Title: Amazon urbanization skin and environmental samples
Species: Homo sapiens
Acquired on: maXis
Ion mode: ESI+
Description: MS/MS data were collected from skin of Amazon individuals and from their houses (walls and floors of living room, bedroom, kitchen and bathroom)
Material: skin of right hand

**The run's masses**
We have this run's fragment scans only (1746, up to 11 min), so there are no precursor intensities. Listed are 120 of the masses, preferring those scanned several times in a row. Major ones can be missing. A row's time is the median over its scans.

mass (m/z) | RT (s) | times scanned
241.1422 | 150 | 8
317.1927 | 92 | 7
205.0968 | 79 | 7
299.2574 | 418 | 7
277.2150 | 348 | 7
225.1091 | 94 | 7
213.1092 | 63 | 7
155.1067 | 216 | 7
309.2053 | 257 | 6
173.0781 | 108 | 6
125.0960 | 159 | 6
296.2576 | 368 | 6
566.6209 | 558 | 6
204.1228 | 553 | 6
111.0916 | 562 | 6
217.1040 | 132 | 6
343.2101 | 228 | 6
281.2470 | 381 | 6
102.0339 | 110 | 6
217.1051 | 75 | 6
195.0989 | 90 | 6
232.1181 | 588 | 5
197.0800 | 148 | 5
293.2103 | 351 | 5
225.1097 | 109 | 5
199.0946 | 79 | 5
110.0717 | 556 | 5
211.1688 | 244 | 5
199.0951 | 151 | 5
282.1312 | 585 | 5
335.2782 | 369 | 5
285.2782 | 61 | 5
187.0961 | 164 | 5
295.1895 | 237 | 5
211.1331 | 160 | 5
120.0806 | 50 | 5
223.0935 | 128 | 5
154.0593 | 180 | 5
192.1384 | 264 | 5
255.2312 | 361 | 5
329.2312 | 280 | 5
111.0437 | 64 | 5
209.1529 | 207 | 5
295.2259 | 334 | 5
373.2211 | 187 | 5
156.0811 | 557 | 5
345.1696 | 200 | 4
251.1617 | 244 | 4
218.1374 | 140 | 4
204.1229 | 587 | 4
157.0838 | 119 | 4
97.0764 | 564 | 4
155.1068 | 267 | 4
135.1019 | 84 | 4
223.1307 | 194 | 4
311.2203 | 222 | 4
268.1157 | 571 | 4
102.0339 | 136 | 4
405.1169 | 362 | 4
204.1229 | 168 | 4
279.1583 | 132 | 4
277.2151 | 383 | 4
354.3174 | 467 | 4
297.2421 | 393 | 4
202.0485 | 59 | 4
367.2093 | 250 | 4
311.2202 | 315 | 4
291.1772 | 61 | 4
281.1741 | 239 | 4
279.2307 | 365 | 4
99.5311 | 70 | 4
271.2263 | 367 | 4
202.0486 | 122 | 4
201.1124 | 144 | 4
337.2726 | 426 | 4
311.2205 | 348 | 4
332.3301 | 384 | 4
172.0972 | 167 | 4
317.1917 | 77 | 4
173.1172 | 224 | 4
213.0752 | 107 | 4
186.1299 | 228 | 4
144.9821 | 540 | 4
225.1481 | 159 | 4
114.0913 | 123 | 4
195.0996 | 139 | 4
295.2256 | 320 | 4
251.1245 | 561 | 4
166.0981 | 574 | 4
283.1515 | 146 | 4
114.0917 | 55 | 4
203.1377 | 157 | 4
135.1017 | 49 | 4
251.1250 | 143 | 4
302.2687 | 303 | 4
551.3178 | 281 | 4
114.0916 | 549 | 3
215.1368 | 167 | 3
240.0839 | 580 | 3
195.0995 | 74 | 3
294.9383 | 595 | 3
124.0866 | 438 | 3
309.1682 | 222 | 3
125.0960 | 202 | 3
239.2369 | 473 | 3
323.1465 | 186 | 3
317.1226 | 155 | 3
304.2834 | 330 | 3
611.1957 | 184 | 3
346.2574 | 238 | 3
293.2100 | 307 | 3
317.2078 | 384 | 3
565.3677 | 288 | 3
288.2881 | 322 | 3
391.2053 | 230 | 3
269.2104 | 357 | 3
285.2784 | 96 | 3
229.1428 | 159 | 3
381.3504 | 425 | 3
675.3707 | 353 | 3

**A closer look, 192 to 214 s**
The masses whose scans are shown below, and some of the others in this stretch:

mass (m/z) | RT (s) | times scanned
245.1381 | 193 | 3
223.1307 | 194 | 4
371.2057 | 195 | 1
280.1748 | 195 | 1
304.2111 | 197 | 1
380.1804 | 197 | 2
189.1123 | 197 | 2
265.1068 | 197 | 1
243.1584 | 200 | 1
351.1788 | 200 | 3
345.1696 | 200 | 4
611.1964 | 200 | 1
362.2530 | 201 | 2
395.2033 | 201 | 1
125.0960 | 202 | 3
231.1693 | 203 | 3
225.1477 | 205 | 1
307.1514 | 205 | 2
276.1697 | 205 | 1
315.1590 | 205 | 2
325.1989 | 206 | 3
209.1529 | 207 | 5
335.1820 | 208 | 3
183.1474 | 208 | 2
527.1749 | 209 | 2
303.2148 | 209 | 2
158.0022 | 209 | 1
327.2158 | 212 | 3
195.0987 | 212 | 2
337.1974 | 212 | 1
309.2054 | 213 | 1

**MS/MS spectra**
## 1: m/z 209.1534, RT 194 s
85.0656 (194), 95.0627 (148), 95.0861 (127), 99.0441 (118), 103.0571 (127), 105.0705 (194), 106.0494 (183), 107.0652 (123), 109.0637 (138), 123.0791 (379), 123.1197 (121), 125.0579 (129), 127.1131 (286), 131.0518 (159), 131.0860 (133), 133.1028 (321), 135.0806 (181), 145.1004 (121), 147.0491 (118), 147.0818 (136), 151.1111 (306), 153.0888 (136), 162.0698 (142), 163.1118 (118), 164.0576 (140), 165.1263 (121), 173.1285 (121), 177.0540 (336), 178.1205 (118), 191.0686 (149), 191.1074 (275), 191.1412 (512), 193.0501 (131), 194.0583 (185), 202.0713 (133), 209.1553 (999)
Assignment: Losses from the precursor: C2H6O to 163.1118. Fragments with one fitting formula: 105.0705 C8H9+, 95.0861 C7H11+, 85.0656 C5H9O+.

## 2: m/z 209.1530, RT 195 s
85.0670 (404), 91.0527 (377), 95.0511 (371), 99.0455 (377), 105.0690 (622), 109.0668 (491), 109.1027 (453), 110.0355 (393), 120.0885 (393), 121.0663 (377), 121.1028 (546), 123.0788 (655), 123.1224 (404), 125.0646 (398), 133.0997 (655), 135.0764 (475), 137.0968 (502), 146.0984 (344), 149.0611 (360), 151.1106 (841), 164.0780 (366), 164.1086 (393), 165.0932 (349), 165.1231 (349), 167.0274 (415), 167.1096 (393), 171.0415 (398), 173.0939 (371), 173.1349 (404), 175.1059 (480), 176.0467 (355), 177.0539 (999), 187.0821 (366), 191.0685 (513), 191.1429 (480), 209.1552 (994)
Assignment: Best ion formula, uncertain: C13H21O2+. Much of the strong signal is not assigned to this ion.

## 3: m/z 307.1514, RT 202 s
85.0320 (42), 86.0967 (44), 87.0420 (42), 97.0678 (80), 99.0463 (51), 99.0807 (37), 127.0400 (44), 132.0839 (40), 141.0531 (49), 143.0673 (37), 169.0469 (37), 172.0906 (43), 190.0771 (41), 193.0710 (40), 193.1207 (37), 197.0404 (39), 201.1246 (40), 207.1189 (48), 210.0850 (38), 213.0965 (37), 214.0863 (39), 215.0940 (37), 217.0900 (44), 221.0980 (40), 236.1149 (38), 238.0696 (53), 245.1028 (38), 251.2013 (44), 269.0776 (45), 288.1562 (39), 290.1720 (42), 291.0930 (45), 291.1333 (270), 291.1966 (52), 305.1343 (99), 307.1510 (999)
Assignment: Candidate ion formulas, none certain: C12H23N2O7+, score 0.10. Fragments with one fitting formula: 86.0967 C5H12N+. Commonly read as 86.0967 (leucine or isoleucine immonium), though other structures fit.

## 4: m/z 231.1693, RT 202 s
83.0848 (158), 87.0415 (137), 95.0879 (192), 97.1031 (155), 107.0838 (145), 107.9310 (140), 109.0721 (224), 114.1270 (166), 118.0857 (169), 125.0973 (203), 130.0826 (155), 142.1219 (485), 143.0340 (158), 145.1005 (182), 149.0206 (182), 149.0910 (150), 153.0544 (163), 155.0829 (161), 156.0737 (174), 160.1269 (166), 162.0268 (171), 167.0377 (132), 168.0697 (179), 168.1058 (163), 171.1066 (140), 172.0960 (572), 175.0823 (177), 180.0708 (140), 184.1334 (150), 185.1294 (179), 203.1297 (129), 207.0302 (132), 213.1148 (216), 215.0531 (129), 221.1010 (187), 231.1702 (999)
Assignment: Best ion formula, uncertain: C11H23N2O3+. The call may need more than this one scan. Much of the strong signal is not assigned to this ion.

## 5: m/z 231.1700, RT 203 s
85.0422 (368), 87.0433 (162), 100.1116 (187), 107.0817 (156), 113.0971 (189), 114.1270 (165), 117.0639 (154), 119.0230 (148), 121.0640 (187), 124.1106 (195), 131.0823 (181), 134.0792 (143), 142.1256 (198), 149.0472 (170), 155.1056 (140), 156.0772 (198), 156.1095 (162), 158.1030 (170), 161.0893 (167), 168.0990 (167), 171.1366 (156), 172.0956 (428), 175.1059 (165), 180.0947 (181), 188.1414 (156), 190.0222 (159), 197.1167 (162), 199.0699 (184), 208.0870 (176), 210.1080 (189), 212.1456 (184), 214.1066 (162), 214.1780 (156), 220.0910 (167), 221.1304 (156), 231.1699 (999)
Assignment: Best ion formula, uncertain: C11H23N2O3+. The call may need more than this one scan.

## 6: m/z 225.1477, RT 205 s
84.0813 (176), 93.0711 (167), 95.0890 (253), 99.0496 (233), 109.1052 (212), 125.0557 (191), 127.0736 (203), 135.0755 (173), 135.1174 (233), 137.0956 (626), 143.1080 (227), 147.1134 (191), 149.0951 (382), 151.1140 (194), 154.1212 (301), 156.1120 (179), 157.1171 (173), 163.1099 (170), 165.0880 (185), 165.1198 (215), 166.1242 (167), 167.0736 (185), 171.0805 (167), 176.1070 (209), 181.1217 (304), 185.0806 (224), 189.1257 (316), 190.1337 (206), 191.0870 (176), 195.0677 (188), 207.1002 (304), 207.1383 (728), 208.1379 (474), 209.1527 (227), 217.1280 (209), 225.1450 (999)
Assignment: Losses from the precursor: 2 H2O to 189.1257. Fragments with one fitting formula: 135.1174 C10H15+.

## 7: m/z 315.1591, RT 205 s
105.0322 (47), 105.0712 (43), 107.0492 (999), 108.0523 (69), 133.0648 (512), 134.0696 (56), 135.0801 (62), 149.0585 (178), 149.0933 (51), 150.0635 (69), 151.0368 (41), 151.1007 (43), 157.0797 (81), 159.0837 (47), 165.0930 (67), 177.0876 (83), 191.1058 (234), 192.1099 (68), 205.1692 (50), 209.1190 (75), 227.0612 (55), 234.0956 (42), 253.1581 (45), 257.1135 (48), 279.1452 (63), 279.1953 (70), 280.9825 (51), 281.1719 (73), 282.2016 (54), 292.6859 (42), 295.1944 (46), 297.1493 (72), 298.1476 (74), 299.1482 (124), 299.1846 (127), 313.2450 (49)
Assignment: Best ion formula, uncertain: C19H23O4+. This scan alone may not settle the call. Estimated probability 0.81.
Annotated peaks:
  297.1493 C19H21O3+ (H2O lost)
  253.1581 C18H21O+ (CH2O3 lost)
  191.1058 C12H15O2+
  135.0801 C9H11O+
  133.0648 C9H9O+
  107.0492 C7H7O+

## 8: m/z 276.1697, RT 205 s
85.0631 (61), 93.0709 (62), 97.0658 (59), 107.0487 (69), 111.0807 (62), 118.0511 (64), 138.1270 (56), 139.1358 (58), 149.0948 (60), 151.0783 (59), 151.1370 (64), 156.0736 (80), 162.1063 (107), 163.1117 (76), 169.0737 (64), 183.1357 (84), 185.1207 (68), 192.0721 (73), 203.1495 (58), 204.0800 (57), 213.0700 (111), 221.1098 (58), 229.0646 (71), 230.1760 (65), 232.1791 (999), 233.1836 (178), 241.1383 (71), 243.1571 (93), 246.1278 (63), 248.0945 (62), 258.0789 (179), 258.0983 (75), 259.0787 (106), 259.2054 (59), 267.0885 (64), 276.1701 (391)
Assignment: Losses from the precursor: CO2 to 232.1791. Fragments with one fitting formula: 97.0658 C6H9O+, 93.0709 C7H9+.

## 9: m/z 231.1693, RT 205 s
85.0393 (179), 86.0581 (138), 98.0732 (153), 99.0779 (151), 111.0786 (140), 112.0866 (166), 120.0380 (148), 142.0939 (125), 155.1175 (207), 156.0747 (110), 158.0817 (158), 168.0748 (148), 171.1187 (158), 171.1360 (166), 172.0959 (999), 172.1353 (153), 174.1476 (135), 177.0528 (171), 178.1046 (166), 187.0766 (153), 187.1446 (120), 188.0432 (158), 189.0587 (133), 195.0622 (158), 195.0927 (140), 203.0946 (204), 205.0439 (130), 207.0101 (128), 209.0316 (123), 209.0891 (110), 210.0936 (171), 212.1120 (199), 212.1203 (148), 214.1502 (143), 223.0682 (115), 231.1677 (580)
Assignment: Losses from the precursor: C3H9N to 172.0959. Fragments with one fitting formula: 158.0817 C7H12NO3+, 85.0393 C3H5N2O+.

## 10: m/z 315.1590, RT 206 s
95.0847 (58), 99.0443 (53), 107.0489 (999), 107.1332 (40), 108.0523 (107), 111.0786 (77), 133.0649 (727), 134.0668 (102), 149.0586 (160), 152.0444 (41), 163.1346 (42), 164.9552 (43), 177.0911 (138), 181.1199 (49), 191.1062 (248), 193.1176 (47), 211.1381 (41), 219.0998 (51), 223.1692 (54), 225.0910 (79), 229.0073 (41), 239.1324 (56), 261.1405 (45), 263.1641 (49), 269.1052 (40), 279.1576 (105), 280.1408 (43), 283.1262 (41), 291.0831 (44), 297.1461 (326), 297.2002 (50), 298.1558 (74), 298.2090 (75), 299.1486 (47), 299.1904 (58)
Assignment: Tentatively Platyphyllonol, O=C(CCc1ccc(O)cc1)CC(O)CCc1ccc(O)cc1 or a related isomer (C19H22O4, [M+H]+). Estimated probability 0.65.
Structure candidates for C19H22O4 [M+H]+, most likely first:
  0.34 Platyphyllonol, O=C(CCc1ccc(O)cc1)CC(O)CCc1ccc(O)cc1
  0.66 something else
Annotated peaks:
  225.0910 C15H13O2+ (C4H10O2 lost)
  191.1062 C12H15O2+
  177.0911 C11H13O2+
  149.0586 C9H9O2+
  133.0649 C9H9O+
  107.0489 C7H7O+
  99.0443 C5H7O2+
  95.0847 C7H11+

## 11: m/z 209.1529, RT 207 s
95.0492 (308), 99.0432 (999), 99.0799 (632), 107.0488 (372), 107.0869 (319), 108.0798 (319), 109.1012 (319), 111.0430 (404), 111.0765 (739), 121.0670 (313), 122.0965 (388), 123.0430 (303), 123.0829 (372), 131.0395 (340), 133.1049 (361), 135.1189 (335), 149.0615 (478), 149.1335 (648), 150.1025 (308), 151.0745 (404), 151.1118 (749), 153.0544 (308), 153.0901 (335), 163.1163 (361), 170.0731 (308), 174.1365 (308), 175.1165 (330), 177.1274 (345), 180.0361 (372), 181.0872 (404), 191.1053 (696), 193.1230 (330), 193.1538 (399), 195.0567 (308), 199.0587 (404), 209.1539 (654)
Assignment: Best ion formula, uncertain: C13H21O2+. Much of the strong signal is not assigned to this ion.

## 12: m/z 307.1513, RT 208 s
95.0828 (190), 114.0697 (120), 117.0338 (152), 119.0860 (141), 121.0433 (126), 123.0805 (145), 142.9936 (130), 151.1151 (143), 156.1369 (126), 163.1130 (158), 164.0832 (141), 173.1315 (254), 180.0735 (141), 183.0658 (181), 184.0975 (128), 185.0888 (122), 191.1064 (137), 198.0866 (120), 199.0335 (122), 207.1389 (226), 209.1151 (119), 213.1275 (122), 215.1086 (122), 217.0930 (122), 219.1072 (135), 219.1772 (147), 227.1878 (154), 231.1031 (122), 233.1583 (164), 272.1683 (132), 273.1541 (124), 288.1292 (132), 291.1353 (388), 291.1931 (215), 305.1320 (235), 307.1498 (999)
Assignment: Best ion formula, uncertain: C15H24NaO5+. This scan alone may not settle the call.

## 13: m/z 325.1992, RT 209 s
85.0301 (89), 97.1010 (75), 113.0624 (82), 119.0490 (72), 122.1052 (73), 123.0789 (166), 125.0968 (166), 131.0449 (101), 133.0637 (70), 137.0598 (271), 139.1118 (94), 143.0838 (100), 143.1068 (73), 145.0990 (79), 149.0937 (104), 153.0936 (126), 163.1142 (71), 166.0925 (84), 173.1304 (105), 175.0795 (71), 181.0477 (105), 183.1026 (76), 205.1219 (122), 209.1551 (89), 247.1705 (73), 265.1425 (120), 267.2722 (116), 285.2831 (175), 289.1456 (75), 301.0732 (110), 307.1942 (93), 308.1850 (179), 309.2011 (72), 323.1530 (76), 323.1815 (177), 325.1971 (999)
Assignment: Fragments with one fitting formula: 125.0968 C8H13O+, 97.1010 C7H13+.

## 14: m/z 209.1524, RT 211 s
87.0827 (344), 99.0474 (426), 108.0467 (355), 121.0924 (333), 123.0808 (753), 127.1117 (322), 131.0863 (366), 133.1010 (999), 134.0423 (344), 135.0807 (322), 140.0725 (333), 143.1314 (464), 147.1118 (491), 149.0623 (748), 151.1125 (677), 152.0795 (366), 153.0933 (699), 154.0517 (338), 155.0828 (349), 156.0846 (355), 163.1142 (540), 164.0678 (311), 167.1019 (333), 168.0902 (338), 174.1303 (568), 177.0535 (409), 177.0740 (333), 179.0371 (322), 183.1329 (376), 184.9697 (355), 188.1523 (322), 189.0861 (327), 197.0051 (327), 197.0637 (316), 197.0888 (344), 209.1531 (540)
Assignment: Best ion formula, uncertain: C13H21O2+. This scan alone may not settle the call. Much of the strong signal is not assigned to this ion.

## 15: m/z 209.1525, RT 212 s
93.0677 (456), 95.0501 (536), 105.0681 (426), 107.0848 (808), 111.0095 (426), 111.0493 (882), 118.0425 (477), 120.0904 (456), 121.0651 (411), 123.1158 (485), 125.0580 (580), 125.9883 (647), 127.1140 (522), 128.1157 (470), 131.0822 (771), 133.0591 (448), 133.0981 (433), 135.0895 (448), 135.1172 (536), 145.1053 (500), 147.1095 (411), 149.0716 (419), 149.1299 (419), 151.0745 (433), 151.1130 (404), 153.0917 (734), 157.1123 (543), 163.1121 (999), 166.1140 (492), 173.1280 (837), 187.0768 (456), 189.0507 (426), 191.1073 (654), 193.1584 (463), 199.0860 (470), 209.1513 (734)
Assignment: Best ion formula, uncertain: C13H21O2+. This scan alone may not settle the call. Much of the strong signal is not assigned to this ion.

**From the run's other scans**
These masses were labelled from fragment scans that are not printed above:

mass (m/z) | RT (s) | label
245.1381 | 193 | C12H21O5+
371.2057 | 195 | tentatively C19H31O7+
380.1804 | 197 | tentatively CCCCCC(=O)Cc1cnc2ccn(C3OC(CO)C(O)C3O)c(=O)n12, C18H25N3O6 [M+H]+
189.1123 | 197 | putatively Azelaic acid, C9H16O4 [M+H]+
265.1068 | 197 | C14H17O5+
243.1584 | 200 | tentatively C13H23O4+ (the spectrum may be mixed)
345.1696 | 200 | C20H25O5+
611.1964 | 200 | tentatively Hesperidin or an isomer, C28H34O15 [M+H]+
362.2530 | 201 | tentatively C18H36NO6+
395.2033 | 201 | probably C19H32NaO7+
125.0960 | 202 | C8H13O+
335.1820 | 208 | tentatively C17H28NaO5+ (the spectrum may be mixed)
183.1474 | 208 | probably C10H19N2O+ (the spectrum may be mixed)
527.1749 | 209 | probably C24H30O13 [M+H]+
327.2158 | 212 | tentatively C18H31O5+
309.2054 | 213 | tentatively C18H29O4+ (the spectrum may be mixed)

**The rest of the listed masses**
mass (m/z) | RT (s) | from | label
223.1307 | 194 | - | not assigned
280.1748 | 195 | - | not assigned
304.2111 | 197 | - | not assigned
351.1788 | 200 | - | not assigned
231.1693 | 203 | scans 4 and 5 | tentatively C11H23N2O3+ (the spectrum may be mixed)
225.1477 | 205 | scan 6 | not assigned
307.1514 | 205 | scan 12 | tentatively C15H24NaO5+
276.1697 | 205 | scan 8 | not assigned
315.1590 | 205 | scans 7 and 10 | tentatively Platyphyllonol or an isomer, C19H22O4 [M+H]+
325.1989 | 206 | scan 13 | not assigned
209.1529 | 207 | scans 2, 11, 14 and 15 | tentatively C13H21O2+ (the spectrum may be mixed)
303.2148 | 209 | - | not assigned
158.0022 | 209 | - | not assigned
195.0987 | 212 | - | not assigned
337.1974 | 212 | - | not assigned